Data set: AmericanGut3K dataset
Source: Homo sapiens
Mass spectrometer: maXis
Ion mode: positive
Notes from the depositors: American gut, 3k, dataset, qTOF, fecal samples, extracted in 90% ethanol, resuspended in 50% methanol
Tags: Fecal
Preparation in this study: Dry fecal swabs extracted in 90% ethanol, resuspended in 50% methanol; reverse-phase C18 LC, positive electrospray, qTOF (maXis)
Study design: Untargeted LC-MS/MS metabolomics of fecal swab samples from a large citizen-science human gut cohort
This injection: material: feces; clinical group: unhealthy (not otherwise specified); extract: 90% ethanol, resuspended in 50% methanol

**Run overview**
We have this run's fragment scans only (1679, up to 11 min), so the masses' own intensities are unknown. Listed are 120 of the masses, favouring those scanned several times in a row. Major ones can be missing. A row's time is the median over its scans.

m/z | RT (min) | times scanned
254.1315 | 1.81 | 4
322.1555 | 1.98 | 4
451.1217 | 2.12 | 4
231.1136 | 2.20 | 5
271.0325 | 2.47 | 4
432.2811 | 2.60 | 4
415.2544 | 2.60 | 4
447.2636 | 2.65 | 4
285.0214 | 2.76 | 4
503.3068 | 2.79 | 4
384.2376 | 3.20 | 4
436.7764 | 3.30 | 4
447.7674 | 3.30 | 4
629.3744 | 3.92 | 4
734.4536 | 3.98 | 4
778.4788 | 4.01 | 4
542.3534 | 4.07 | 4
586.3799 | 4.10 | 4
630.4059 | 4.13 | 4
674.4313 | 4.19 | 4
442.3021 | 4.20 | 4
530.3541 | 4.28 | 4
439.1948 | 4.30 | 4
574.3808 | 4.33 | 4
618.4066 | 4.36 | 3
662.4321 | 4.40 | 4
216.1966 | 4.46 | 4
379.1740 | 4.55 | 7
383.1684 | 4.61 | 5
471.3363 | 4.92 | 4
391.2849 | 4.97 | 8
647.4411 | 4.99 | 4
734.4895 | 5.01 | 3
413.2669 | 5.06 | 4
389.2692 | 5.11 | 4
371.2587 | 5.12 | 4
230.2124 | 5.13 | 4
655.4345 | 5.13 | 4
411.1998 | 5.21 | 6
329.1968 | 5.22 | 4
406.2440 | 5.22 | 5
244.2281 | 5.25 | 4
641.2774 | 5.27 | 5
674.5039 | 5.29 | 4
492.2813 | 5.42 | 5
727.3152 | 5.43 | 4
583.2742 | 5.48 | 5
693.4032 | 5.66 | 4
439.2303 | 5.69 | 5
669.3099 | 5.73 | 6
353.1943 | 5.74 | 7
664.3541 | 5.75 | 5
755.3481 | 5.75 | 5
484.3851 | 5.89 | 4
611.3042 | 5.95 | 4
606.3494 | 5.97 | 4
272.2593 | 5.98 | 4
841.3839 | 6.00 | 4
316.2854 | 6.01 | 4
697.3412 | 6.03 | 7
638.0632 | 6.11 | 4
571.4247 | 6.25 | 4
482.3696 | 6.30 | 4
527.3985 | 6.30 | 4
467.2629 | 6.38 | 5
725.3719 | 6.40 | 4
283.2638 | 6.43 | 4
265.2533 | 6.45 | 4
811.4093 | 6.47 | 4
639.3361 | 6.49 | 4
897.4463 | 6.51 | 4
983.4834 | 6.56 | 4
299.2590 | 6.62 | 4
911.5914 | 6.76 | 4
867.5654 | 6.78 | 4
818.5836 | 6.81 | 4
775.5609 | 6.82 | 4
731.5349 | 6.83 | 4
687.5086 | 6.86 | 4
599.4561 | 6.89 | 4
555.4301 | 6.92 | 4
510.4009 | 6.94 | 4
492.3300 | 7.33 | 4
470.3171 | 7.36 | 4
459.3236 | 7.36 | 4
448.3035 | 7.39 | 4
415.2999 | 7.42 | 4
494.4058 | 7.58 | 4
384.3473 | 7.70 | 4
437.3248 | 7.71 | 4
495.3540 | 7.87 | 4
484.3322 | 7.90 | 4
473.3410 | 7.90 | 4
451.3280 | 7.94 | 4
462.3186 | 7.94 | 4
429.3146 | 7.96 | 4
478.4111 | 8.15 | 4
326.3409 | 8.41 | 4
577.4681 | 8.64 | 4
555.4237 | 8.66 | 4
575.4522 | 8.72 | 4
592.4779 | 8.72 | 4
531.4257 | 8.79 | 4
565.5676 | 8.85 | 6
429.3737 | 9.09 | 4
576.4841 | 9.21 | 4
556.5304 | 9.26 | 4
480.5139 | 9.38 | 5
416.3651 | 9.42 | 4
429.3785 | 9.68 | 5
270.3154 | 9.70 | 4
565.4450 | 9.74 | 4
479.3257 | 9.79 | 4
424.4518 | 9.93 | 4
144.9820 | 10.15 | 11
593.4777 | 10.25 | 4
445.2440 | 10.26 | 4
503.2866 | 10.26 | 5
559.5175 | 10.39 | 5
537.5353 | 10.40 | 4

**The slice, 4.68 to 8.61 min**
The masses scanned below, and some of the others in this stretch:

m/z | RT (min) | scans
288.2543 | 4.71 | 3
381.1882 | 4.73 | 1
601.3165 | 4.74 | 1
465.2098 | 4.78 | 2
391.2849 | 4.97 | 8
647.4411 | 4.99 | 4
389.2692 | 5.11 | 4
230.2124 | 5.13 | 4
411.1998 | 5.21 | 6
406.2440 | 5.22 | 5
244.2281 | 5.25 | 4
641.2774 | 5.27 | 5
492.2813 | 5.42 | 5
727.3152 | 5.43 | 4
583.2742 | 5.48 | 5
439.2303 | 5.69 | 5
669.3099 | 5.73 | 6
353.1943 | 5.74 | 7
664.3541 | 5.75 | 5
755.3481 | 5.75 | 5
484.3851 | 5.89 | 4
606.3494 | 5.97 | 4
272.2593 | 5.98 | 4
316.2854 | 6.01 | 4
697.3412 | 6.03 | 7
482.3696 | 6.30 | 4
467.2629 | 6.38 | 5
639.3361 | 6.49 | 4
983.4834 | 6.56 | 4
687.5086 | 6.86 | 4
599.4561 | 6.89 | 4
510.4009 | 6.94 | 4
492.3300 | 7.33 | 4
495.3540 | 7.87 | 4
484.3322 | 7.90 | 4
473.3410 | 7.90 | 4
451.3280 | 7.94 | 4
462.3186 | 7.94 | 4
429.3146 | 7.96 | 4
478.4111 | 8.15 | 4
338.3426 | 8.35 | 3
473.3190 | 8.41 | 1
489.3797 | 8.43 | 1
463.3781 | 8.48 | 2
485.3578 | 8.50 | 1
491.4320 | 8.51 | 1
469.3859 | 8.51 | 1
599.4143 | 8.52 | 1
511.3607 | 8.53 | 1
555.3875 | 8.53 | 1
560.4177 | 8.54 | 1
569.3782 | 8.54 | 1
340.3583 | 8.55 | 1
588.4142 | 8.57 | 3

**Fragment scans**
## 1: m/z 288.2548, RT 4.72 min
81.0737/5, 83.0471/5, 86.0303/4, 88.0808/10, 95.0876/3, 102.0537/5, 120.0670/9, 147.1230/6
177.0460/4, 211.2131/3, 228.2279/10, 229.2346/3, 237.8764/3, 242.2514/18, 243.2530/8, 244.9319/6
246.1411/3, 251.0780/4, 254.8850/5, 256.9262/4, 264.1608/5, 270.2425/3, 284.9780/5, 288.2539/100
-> The ion is C16H34NO3+. A better scan would help confirm this.

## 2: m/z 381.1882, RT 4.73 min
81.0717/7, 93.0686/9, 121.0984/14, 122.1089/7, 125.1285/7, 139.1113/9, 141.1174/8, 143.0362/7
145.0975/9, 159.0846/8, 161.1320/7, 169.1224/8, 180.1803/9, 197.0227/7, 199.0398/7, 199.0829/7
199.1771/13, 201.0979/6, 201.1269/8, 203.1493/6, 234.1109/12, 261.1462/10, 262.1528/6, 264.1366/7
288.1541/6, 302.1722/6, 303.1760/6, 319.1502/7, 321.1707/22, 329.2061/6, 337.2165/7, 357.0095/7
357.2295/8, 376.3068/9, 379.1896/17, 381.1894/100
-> Ion formula probably C18H30NaO7+.

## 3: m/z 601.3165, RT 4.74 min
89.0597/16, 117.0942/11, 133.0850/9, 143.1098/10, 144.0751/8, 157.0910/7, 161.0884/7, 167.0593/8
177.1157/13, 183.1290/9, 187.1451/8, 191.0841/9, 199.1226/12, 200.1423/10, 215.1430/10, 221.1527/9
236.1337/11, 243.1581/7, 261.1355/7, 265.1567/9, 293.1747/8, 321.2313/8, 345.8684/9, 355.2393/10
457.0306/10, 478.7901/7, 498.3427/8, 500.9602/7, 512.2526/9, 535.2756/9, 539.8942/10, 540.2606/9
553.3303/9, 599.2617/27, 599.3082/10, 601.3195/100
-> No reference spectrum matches. No formula scored well. Fragments with one fitting formula: 89.0597 C4H9O2+. Often a marker: 89.0597 (polyethylene glycol unit); isomers are possible.

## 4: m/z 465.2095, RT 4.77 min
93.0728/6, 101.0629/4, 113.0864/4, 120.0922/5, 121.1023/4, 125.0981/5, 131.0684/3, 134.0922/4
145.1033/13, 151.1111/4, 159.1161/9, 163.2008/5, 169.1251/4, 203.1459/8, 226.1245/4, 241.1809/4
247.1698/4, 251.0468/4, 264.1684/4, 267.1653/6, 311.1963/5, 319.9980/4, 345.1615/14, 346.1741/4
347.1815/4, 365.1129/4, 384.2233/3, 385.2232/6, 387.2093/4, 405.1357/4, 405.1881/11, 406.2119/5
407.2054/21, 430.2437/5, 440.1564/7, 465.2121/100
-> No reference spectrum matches. No formula scored well. Precursor loses C2H4O2 to 405.1881. Fragments with one fitting formula: 159.1161 C12H15+.

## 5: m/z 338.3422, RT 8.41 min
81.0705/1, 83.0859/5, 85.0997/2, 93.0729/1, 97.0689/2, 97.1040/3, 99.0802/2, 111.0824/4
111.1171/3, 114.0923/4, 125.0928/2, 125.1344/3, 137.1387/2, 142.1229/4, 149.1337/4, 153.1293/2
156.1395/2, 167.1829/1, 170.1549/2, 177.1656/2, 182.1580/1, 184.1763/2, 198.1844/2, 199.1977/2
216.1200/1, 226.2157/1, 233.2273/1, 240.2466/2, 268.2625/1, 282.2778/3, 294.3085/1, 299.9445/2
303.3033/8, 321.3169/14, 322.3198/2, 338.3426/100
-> The ion is C22H44NO+. A better scan would help confirm this.

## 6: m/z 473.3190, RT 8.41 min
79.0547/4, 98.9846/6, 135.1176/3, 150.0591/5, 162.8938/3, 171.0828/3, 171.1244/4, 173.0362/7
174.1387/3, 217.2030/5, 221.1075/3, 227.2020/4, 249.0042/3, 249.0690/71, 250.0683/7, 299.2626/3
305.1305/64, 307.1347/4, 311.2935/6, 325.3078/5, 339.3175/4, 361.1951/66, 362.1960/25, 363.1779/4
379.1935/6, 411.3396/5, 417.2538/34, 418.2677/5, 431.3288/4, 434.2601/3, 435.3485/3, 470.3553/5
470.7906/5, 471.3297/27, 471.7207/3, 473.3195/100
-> Ion C29H46O3P+, likely [M+H]+ of C29H45O3P; structure open.

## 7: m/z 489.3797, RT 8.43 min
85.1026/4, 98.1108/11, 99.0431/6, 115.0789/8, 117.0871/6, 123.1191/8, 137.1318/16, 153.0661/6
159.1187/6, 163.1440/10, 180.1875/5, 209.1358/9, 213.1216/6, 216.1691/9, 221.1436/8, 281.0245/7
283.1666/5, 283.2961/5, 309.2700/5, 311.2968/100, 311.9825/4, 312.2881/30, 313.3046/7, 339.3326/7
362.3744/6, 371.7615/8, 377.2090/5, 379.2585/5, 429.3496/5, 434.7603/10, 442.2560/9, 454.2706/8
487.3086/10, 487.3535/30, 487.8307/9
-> The ion is C27H53O7+. A better scan would help confirm this.

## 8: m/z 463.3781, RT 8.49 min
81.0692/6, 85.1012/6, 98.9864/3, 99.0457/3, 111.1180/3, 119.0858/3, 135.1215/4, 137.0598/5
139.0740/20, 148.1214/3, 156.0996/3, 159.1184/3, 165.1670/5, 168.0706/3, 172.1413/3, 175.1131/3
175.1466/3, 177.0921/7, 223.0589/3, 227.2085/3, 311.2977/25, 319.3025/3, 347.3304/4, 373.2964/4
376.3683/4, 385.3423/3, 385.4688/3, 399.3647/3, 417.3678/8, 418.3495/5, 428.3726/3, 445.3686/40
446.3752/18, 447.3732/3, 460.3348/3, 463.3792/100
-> The ion is C29H51O4+.

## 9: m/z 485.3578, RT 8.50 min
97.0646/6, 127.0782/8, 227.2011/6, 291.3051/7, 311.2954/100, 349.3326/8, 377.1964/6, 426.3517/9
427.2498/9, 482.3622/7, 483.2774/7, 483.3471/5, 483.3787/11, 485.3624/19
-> Ion formula probably C29H50NaO4+. This ion alone may not settle the call. Confidence 0.83.
Peak assignments:
485.3624 C29H50NaO4+ precursor
311.2954 C20H39O2+
291.3051 C21H39+
227.2011 C14H27O2+
97.0646 C6H9O+

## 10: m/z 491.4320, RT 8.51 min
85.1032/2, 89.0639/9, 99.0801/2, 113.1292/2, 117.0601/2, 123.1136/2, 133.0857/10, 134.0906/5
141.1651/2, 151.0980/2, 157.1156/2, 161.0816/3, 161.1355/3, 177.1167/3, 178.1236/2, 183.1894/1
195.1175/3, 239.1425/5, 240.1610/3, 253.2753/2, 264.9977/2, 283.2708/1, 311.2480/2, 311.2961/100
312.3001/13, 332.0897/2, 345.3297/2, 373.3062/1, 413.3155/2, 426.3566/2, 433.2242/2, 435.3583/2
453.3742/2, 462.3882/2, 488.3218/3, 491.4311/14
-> The ion is C28H59O6+. A better scan would help confirm this. Some main peaks are unassigned, so the spectrum may be mixed.

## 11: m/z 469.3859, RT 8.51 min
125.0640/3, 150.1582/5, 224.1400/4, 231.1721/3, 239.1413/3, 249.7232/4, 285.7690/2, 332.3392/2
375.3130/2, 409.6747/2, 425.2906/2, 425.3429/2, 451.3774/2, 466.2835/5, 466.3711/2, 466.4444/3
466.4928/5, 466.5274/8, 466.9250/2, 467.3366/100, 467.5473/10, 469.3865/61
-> Ion formula probably C26H54NaO5+. This ion alone may not settle the call. Some main peaks are unassigned, so the spectrum may be mixed.

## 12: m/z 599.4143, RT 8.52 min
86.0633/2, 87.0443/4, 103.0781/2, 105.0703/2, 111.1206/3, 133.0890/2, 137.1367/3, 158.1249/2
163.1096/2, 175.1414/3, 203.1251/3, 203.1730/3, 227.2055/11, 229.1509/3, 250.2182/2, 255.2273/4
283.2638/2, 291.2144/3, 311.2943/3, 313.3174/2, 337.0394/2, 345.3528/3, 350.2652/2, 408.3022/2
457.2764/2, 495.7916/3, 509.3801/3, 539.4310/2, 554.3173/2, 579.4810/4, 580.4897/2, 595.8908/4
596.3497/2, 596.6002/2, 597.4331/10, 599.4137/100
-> Ion formula probably C33H59O9+. A better scan would help confirm this.

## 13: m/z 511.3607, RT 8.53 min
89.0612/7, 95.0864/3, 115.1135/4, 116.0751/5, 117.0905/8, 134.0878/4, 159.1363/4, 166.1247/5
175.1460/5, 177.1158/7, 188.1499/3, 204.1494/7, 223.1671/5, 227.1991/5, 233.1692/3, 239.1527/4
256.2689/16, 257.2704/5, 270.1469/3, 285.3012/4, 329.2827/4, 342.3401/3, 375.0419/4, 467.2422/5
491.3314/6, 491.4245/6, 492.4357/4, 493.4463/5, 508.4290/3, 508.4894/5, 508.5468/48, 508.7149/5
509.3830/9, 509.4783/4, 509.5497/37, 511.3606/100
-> Ion formula probably C27H52NaO7+. This ion alone may not settle the call.

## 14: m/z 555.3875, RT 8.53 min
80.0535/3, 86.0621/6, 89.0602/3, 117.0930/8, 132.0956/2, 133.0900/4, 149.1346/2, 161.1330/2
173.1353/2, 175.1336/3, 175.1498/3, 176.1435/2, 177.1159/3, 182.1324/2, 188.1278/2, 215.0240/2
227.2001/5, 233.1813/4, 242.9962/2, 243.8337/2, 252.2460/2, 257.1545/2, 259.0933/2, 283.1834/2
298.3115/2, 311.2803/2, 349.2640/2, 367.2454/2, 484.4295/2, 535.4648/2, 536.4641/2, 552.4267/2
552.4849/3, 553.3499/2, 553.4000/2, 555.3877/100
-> The ion is C29H56NaO8+. This ion alone may not settle the call.

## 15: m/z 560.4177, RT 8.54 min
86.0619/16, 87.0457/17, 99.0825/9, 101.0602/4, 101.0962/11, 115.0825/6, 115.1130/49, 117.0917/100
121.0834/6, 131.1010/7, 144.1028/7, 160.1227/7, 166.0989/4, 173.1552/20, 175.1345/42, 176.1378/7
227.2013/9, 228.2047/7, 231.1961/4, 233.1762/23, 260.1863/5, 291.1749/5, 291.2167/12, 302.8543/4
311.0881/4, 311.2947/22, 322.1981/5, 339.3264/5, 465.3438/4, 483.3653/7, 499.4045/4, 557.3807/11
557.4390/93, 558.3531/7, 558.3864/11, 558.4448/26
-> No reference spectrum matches. No formula scored well. Fragments with one fitting formula: 117.0917 C6H13O2+, 101.0962 C6H13O+.

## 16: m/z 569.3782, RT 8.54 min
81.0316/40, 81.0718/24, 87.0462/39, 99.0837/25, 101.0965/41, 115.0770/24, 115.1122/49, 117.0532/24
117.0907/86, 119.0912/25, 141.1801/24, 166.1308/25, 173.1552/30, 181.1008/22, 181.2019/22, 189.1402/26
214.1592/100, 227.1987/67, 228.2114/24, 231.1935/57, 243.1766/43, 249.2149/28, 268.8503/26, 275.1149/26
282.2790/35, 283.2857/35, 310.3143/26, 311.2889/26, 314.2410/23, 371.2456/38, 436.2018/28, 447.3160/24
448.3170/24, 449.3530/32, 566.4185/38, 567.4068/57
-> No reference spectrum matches. No formula scored well. Fragments with one fitting formula: 115.1122 C7H15O+, 101.0965 C6H13O+.

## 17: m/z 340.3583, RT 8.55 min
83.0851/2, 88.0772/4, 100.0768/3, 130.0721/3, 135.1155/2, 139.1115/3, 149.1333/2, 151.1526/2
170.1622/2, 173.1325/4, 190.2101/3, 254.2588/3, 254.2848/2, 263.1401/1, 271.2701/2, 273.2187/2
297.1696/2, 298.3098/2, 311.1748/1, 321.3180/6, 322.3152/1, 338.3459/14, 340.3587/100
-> Ion formula probably C22H46NO+. A better scan would help confirm this.

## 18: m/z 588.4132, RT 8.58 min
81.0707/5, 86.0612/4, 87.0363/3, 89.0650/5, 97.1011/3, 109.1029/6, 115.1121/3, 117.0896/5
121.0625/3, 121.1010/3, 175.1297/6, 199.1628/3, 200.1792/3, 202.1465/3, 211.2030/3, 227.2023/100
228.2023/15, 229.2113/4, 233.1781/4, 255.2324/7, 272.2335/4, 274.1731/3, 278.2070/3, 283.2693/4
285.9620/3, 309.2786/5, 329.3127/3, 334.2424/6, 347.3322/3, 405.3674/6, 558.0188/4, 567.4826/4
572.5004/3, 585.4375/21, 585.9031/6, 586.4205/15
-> Ion formula probably C31H58NO9+. A better scan would help confirm this.

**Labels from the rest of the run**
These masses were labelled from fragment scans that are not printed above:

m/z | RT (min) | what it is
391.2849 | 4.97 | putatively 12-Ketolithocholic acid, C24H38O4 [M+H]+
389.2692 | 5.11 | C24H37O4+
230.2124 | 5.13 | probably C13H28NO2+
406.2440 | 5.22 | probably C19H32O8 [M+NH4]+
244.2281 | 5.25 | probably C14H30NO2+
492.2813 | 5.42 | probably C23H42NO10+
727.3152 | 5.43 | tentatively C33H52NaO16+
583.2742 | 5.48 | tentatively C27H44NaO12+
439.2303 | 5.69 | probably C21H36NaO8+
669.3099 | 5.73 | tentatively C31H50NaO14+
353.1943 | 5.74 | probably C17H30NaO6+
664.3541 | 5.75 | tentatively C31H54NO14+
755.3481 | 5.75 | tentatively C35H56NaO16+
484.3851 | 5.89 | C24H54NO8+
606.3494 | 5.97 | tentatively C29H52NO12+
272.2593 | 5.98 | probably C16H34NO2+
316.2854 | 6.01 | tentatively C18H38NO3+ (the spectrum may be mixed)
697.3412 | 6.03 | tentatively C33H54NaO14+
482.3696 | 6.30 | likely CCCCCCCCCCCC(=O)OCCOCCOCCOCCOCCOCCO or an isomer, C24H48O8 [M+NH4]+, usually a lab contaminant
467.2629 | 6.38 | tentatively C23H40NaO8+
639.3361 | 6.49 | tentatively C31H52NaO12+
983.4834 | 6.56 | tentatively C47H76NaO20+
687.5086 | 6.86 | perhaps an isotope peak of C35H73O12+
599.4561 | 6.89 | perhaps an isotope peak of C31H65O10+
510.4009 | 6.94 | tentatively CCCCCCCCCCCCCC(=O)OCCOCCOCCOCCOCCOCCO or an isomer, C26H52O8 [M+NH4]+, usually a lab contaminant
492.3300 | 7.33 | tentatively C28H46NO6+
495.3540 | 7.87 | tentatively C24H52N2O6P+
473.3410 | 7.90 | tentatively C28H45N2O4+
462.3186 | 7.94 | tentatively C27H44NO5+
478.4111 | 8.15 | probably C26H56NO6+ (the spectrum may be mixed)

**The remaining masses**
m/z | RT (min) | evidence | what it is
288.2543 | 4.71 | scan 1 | probably C16H34NO3+
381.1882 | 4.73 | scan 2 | tentatively C18H30NaO7+
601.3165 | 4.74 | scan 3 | not assigned
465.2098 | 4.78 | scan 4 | not assigned
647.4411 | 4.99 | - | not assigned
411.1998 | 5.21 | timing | probably [M+Na]+ of the molecule that gives 406.2440 (C19H32O8)
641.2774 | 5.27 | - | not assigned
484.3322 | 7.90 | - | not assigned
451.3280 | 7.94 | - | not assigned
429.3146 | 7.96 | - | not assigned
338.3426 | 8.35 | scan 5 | probably C22H44NO+
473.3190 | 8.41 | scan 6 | probably C29H45O3P [M+H]+
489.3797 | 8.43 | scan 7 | probably C27H53O7+
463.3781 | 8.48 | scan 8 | probably C29H51O4+
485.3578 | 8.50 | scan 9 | tentatively C29H50NaO4+
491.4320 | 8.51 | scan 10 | probably C28H59O6+ (the spectrum may be mixed)
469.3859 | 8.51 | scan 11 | tentatively C26H54NaO5+ (the spectrum may be mixed)
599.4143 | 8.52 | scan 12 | tentatively C33H59O9+
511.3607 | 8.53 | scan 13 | tentatively C27H52NaO7+
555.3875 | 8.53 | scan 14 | probably C29H56NaO8+
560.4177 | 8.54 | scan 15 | not assigned
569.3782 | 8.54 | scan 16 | not assigned
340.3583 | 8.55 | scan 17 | tentatively C22H46NO+
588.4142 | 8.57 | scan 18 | tentatively C31H58NO9+

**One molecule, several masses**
- At 5.22 min, 2 masses probably come from one molecule, C19H32O8: 406.2440 [M+NH4]+ and 411.1998 [M+Na]+.